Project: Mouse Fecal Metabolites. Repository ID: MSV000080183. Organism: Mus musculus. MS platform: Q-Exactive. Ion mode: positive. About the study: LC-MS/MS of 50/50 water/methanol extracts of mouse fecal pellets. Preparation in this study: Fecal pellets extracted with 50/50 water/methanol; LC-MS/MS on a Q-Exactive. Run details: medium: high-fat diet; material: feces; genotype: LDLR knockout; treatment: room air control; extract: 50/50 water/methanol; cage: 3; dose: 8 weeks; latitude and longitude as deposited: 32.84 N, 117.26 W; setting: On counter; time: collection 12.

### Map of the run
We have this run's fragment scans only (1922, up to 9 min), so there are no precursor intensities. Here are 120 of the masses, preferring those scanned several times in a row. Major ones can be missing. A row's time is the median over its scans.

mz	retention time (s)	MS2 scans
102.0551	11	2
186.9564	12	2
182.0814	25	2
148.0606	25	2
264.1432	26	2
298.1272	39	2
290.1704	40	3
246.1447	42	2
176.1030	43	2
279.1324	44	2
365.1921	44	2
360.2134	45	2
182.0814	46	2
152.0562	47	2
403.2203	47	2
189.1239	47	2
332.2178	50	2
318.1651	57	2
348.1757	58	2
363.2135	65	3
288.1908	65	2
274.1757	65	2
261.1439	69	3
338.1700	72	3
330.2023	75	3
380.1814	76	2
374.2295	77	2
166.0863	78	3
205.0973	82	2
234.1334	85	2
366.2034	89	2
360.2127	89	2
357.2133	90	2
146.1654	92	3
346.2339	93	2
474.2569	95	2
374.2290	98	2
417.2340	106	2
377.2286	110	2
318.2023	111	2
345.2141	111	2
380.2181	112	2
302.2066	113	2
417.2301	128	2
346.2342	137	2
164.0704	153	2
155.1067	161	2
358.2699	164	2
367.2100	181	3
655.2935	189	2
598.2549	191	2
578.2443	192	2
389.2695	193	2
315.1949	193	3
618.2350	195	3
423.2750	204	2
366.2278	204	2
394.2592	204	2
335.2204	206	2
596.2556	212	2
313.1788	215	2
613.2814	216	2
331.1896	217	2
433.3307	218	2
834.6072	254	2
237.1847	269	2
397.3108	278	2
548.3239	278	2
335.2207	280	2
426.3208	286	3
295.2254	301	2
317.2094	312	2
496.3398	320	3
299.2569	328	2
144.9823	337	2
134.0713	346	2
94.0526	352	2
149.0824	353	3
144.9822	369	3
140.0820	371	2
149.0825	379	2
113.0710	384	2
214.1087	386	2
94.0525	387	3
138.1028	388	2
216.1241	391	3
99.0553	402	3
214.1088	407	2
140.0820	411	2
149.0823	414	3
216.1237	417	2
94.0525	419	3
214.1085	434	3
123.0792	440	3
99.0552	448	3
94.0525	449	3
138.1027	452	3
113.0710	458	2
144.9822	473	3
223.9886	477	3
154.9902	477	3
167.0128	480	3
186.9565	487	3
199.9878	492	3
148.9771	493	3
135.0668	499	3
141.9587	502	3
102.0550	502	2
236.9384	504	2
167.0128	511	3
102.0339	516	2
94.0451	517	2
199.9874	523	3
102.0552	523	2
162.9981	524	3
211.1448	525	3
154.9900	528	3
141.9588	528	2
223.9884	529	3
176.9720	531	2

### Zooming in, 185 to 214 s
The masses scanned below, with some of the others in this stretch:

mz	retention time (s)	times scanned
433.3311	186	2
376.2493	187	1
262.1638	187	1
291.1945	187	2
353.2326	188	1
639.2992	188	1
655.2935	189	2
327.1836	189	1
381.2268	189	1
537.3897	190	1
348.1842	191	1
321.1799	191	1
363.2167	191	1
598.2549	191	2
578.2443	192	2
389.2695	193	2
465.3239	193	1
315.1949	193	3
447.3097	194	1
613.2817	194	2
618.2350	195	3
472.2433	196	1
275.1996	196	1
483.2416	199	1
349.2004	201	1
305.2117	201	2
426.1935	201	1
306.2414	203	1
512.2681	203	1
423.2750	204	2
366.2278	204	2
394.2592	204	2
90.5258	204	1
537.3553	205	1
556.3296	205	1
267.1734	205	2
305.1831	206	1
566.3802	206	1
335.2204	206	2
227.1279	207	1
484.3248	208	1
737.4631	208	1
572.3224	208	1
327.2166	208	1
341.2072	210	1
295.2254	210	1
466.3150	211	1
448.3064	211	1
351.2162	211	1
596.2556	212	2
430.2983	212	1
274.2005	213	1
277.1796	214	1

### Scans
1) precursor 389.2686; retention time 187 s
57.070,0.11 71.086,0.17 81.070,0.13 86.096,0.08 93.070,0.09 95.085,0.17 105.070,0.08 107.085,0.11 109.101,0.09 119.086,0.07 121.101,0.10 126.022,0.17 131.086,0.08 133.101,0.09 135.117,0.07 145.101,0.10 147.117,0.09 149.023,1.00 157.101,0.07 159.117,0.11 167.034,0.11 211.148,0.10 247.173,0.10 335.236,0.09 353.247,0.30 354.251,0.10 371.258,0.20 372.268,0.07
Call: Assigned ions: 353.247 C24H33O2+, 149.023 C8H5O3+. The ion is C24H37O4+. Confidence 1.00.

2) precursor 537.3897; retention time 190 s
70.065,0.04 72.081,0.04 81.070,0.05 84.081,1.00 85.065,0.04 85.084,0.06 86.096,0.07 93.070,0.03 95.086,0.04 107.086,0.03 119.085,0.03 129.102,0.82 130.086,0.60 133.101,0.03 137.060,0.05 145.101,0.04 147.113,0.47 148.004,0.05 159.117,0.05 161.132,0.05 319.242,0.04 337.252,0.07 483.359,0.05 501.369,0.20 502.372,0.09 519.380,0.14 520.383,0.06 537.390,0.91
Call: Fragment formulas: 519.380 C30H51N2O5+, 501.369 C30H49N2O4+, 147.113 C6H15N2O2+, 130.086 C6H12NO2+, 129.102 C6H13N2O+, 84.081 C5H10N+. C30H53N2O6+; most likely C30H52N2O6 as [M+H]+. No structure assigned. Confidence 0.98.
Structure candidates for C30H52N2O6 [M+H]+, most likely first: Lys-bMCA, CC(CCC(=O)NC(CCCCN)C(=O)O)C1CCC2C3C(O)C(O)C4CC(O)CCC4(C)C3CCC12C (in silico) (0.07); Lys-CA, CC(CCC(=O)NC(CCCCN)C(=O)O)C1CCC2C3C(O)CC4CC(O)CCC4(C)C3CC(O)C12C (0.05); something else (0.88)

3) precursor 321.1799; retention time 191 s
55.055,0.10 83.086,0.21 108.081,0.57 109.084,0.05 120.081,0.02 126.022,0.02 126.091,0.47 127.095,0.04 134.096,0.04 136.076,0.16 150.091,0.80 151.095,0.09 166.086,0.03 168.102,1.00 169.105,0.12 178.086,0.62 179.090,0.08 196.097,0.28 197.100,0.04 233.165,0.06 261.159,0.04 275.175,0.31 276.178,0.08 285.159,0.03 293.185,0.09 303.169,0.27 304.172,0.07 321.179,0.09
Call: Assigned ions: 178.086 C10H12NO2+, 168.102 C9H14NO2+, 150.091 C9H12NO+. C17H25N2O4+; most likely C17H24N2O4 as [M+H]+. No structure assigned. Confidence 0.92.

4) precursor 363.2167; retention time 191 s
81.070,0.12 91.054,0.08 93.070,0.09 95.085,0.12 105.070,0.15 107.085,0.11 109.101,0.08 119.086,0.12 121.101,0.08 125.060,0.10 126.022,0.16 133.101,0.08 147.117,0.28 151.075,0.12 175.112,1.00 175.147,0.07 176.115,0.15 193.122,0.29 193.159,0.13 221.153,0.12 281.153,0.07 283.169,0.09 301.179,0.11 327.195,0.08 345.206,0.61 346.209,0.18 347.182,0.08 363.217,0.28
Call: Peaks explained: 345.206 C21H29O4+, 193.122 C12H17O2+, 175.112 C12H15O+. The ion is C21H31O5+. Confidence 1.00.

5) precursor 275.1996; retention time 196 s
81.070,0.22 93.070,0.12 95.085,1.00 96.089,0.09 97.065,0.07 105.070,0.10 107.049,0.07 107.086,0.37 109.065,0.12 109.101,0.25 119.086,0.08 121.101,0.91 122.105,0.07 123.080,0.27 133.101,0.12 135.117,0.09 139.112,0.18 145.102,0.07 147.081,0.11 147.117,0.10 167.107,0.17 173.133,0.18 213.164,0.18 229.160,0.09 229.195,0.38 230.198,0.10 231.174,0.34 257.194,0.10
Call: Peaks explained: 231.174 C16H23O+, 229.195 C17H25+, 123.080 C8H11O+, 121.101 C9H13+, 107.086 C8H11+, 95.085 C7H11+. The ion is C18H27O2+. Confidence 1.00.

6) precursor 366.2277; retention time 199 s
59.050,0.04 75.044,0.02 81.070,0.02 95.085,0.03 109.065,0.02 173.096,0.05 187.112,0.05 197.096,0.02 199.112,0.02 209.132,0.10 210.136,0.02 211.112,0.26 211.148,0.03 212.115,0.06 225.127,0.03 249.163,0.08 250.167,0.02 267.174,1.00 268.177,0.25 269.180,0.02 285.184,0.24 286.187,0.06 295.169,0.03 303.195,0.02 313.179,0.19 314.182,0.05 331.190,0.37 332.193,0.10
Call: Fragment formulas: 331.190 C20H27O4+, 267.174 C19H23O+. C20H32NO5+; most likely C20H28O5 as [M+NH4]+. No structure assigned. Confidence 0.95.

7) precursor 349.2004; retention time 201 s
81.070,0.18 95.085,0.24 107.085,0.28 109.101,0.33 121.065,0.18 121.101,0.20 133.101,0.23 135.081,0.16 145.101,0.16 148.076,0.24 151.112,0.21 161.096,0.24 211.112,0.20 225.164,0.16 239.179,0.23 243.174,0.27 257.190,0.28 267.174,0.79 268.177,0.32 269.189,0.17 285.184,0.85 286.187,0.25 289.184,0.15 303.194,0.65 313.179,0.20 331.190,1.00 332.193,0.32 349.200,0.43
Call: Fragments: 331.190 C20H27O4+, 285.184 C19H25O2+. The ion is C20H29O5+. Confidence 1.00.

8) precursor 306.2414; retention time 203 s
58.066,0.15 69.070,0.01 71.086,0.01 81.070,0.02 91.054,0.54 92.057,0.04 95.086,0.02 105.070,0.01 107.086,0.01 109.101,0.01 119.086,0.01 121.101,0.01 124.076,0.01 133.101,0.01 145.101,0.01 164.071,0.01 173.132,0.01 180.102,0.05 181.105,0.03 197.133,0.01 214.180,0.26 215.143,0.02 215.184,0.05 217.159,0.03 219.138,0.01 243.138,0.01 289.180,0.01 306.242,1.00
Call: Assigned ions: 214.180 C12H24NO2+, 91.054 C7H7+, 58.066 C3H8N+. C19H32NO2+; most likely C19H32NO2 as [M]+. No structure assigned. Confidence 0.95.
Structure candidates for C19H32NO2 [M]+, most likely first: C[N+](C)(CCCCCCCCCC(=O)O)Cc1ccccc1 (in silico) (0.21); something else (0.79)

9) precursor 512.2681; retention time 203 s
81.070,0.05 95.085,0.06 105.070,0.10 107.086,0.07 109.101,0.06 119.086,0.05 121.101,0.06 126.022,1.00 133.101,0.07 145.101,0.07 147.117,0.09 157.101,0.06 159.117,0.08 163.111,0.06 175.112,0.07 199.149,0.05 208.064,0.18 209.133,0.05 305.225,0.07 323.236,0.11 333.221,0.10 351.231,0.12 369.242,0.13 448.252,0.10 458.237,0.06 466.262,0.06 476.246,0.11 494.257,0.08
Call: Fragments: 369.242 C24H33O3+, 208.064 C7H14NO4S+, 126.022 C2H8NO3S+. Level 3: related to the [M+H-H2O]+ ion of taurohyocholic acid, CC(CCC(=O)NCCS(=O)(=O)O)C1CCC2C3C(O)C(O)C4CC(O)CCC4(C)C3CCC12C, with +O -H2 (+13.9793 Da). (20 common, 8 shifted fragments) Ion formula C26H42NO7S+. The scaffold is a hypothesis.

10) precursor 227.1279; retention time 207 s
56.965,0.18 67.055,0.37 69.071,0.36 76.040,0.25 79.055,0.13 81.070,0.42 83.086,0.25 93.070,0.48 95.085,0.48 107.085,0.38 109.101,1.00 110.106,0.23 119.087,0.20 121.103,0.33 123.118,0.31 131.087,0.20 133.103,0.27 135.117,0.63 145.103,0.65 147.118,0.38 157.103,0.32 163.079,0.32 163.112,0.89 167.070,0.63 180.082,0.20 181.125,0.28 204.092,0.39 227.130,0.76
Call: Losses from the precursor: CH2O2 + H2O to 163.112, C5H8O4 to 95.085, C6H10O4 to 81.070. By mass alone: 135.117 C10H15+, 109.101 C8H13+, 95.085 C7H11+, 93.070 C7H9+, 81.070 C6H9+. No confident formula. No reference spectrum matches.

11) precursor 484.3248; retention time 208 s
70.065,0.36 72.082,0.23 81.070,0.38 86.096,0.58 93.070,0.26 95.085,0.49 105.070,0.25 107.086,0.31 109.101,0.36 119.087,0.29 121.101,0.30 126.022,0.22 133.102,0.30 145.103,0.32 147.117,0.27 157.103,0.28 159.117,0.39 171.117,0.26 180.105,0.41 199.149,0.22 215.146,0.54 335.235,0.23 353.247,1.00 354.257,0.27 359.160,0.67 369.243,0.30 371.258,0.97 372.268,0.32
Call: By mass alone: 159.117 C12H15+, 95.085 C7H11+, 86.096 C5H12N+, 81.070 C6H9+, 70.065 C4H8N+. No confident formula. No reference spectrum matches.

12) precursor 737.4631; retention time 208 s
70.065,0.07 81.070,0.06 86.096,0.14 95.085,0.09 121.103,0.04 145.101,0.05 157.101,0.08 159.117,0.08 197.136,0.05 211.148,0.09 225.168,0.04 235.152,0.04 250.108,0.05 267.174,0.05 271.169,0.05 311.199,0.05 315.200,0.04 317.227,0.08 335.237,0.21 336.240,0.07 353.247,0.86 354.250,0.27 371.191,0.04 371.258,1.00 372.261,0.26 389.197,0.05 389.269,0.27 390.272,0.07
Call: By mass alone: 159.117 C12H15+, 157.101 C12H13+, 95.085 C7H11+, 86.096 C5H12N+, 70.065 C4H8N+. No confident formula. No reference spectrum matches.

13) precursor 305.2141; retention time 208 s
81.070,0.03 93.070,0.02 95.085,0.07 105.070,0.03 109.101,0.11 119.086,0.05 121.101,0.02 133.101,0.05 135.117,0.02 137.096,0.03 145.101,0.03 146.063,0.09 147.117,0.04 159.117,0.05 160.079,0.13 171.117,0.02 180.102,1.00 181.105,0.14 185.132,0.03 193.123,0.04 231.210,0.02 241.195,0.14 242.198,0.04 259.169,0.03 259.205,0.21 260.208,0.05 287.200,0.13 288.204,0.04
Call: By mass alone: 95.085 C7H11+. No confident formula. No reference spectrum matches.

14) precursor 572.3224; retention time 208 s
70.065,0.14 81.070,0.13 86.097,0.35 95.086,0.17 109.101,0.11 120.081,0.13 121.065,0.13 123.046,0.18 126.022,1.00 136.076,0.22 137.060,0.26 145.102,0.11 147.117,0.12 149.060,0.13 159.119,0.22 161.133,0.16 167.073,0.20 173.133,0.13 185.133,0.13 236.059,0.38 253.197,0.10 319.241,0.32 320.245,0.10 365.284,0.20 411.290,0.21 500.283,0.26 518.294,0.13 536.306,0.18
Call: Losses from the precursor: 3 H2O to 518.294. Fragment formulas: 236.059 C8H14NO5S+, 126.022 C2H8NO3S+, 86.097 C5H12N+. C29H50NO8S+; most likely C29H49NO8S as [M+H]+. No structure assigned. Confidence 0.73.

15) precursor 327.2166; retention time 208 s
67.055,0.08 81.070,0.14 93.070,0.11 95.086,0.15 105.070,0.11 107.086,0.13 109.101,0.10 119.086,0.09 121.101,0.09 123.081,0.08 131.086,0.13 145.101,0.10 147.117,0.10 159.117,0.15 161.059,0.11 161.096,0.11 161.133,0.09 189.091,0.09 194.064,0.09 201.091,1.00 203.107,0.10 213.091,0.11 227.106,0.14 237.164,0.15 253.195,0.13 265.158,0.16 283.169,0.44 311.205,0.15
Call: The ion is C18H31O5+. This scan alone may not settle the call. Some main peaks are unassigned, so the spectrum may be mixed.

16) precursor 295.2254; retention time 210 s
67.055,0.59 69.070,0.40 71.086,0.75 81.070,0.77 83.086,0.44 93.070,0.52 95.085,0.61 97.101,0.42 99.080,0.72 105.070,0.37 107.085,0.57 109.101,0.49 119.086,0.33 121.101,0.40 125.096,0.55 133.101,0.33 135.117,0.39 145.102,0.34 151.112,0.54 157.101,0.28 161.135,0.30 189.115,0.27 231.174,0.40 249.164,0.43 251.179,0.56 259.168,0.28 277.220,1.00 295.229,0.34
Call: Assigned product ions: 99.080 C6H11O+, 95.085 C7H11+, 81.070 C6H9+, 71.086 C5H11+. The ion is C18H31O3+. Confidence 1.00.

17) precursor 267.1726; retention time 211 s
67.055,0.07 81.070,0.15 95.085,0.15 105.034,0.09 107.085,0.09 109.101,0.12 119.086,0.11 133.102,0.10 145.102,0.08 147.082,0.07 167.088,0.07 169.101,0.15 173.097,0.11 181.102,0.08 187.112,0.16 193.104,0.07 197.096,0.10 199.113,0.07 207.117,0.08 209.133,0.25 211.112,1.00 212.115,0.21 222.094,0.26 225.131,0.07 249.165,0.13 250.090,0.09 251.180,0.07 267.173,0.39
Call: Fragment formulas: 211.112 C15H15O+, 209.133 C16H17+, 187.112 C13H15O+, 169.101 C13H13+, 95.085 C7H11+, 81.070 C6H9+. [M+H-H2O]+ of C19H24O2; best candidate, uncertain: Methyltrienolone, CC1(O)CCC2C3CCC4=CC(=O)CCC4=C3C=CC21C. Confidence 0.51.
Structure candidates for C19H24O2 [M+H-H2O]+, most likely first: Methyltrienolone, CC1(O)CCC2C3CCC4=CC(=O)CCC4=C3C=CC21C (0.51); something else (0.49)

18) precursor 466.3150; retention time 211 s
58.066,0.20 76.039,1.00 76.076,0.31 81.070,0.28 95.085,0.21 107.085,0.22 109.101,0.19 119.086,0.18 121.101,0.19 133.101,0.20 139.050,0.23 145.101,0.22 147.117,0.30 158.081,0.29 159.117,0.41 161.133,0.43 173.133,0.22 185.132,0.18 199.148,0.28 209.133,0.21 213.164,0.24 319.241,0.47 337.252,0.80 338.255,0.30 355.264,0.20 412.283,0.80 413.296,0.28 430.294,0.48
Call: Losses from the precursor: 2 H2O to 430.294, 3 H2O to 412.283. Assigned product ions: 412.283 C26H38NO3+, 76.039 C2H6NO2+. [M+H]+ of C26H43NO6; best candidate, uncertain: glycohyocholic acid, CC(CCC(=O)NCC(=O)O)C1CCC2C3C(O)C(O)C4CC(O)CCC4(C)C3CCC12C. Confidence 0.66.
Structure candidates for C26H43NO6 [M+H]+, most likely first: glycohyocholic acid, CC(CCC(=O)NCC(=O)O)C1CCC2C3C(O)C(O)C4CC(O)CCC4(C)C3CCC12C (0.66); something else (0.34)

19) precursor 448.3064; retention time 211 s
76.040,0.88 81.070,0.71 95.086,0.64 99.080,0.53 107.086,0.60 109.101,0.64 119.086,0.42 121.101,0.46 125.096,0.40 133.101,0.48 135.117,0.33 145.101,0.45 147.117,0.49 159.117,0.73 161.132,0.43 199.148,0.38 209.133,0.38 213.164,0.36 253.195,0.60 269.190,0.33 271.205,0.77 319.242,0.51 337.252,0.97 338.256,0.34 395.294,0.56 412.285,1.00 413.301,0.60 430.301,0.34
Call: Losses from the precursor: 2 H2O to 412.285. The ion is C26H42NO5+. This scan alone may not settle the call. Confidence 0.94.

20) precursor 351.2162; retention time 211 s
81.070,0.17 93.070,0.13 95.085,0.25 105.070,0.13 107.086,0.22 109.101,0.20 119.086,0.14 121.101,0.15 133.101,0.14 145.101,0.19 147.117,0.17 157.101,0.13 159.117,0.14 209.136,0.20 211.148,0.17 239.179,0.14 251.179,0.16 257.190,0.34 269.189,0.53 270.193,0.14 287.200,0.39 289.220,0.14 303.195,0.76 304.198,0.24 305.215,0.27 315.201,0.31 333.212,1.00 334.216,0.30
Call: Losses from the precursor: CH2O2 + H2O to 287.200. By mass alone: 145.101 C11H13+, 109.101 C8H13+, 107.086 C8H11+, 95.085 C7H11+, 81.070 C6H9+. No confident formula. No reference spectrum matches.

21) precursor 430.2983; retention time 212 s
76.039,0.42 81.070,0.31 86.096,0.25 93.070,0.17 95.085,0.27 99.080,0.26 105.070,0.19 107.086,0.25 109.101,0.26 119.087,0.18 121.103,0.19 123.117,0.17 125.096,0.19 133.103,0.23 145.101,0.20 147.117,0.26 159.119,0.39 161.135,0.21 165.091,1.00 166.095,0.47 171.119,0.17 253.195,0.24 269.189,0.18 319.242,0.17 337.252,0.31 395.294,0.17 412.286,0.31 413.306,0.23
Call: By mass alone: 147.117 C11H15+, 109.101 C8H13+, 95.085 C7H11+, 81.070 C6H9+, 76.039 C2H6NO2+. No confident formula. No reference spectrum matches.

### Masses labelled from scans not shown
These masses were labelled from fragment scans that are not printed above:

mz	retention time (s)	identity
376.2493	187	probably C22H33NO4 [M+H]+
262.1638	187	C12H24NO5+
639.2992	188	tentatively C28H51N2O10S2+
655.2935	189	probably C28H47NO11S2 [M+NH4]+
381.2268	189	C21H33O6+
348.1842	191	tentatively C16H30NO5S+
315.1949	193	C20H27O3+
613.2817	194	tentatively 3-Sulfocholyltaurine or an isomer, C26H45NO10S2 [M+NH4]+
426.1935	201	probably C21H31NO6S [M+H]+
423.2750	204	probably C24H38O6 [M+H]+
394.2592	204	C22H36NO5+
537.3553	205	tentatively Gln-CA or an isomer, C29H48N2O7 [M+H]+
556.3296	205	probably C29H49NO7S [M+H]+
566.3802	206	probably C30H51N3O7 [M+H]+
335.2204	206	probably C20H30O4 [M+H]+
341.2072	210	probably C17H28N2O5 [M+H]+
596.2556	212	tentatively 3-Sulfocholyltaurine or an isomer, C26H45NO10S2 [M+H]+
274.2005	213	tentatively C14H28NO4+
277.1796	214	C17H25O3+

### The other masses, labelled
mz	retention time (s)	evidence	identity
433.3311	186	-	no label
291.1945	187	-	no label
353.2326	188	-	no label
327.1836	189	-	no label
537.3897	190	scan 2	probably C30H52N2O6 [M+H]+
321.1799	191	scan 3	probably C17H24N2O4 [M+H]+
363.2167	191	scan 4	C21H31O5+
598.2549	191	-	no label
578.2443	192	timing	probably [M+H-H2O]+ of the molecule that gives 613.2817 (tentatively 3-Sulfocholyltaurine or an isomer)
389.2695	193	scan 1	C24H37O4+
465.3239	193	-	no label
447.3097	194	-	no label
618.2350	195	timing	probably [M+Na]+ of the molecule that gives 613.2817 (tentatively 3-Sulfocholyltaurine or an isomer)
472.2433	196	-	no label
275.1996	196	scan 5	C18H27O2+
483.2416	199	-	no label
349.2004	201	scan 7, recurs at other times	C20H29O5+ (perhaps background, or a peak's tail)
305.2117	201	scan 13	no label
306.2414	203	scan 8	probably C19H32NO2 [M]+
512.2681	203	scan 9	C26H42NO7S+
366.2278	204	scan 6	probably C20H28O5 [M+NH4]+
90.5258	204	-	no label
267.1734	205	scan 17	tentatively Methyltrienolone, C19H24O2 [M+H-H2O]+
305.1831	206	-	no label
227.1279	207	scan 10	no label
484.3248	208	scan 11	no label
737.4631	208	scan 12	no label
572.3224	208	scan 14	probably C29H49NO8S [M+H]+
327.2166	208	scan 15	probably C18H31O5+ (the spectrum may be mixed)
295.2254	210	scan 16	C18H31O3+
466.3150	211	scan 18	tentatively glycohyocholic acid, C26H43NO6 [M+H]+
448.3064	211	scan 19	probably C26H42NO5+
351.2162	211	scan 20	no label
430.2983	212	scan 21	no label

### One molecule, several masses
- At 194 s, 3 masses probably come from one molecule, tentatively 3-Sulfocholyltaurine or an isomer (C26H45NO10S2): 613.2817 [M+NH4]+, 618.2350 [M+Na]+ and 578.2443 [M+H-H2O]+.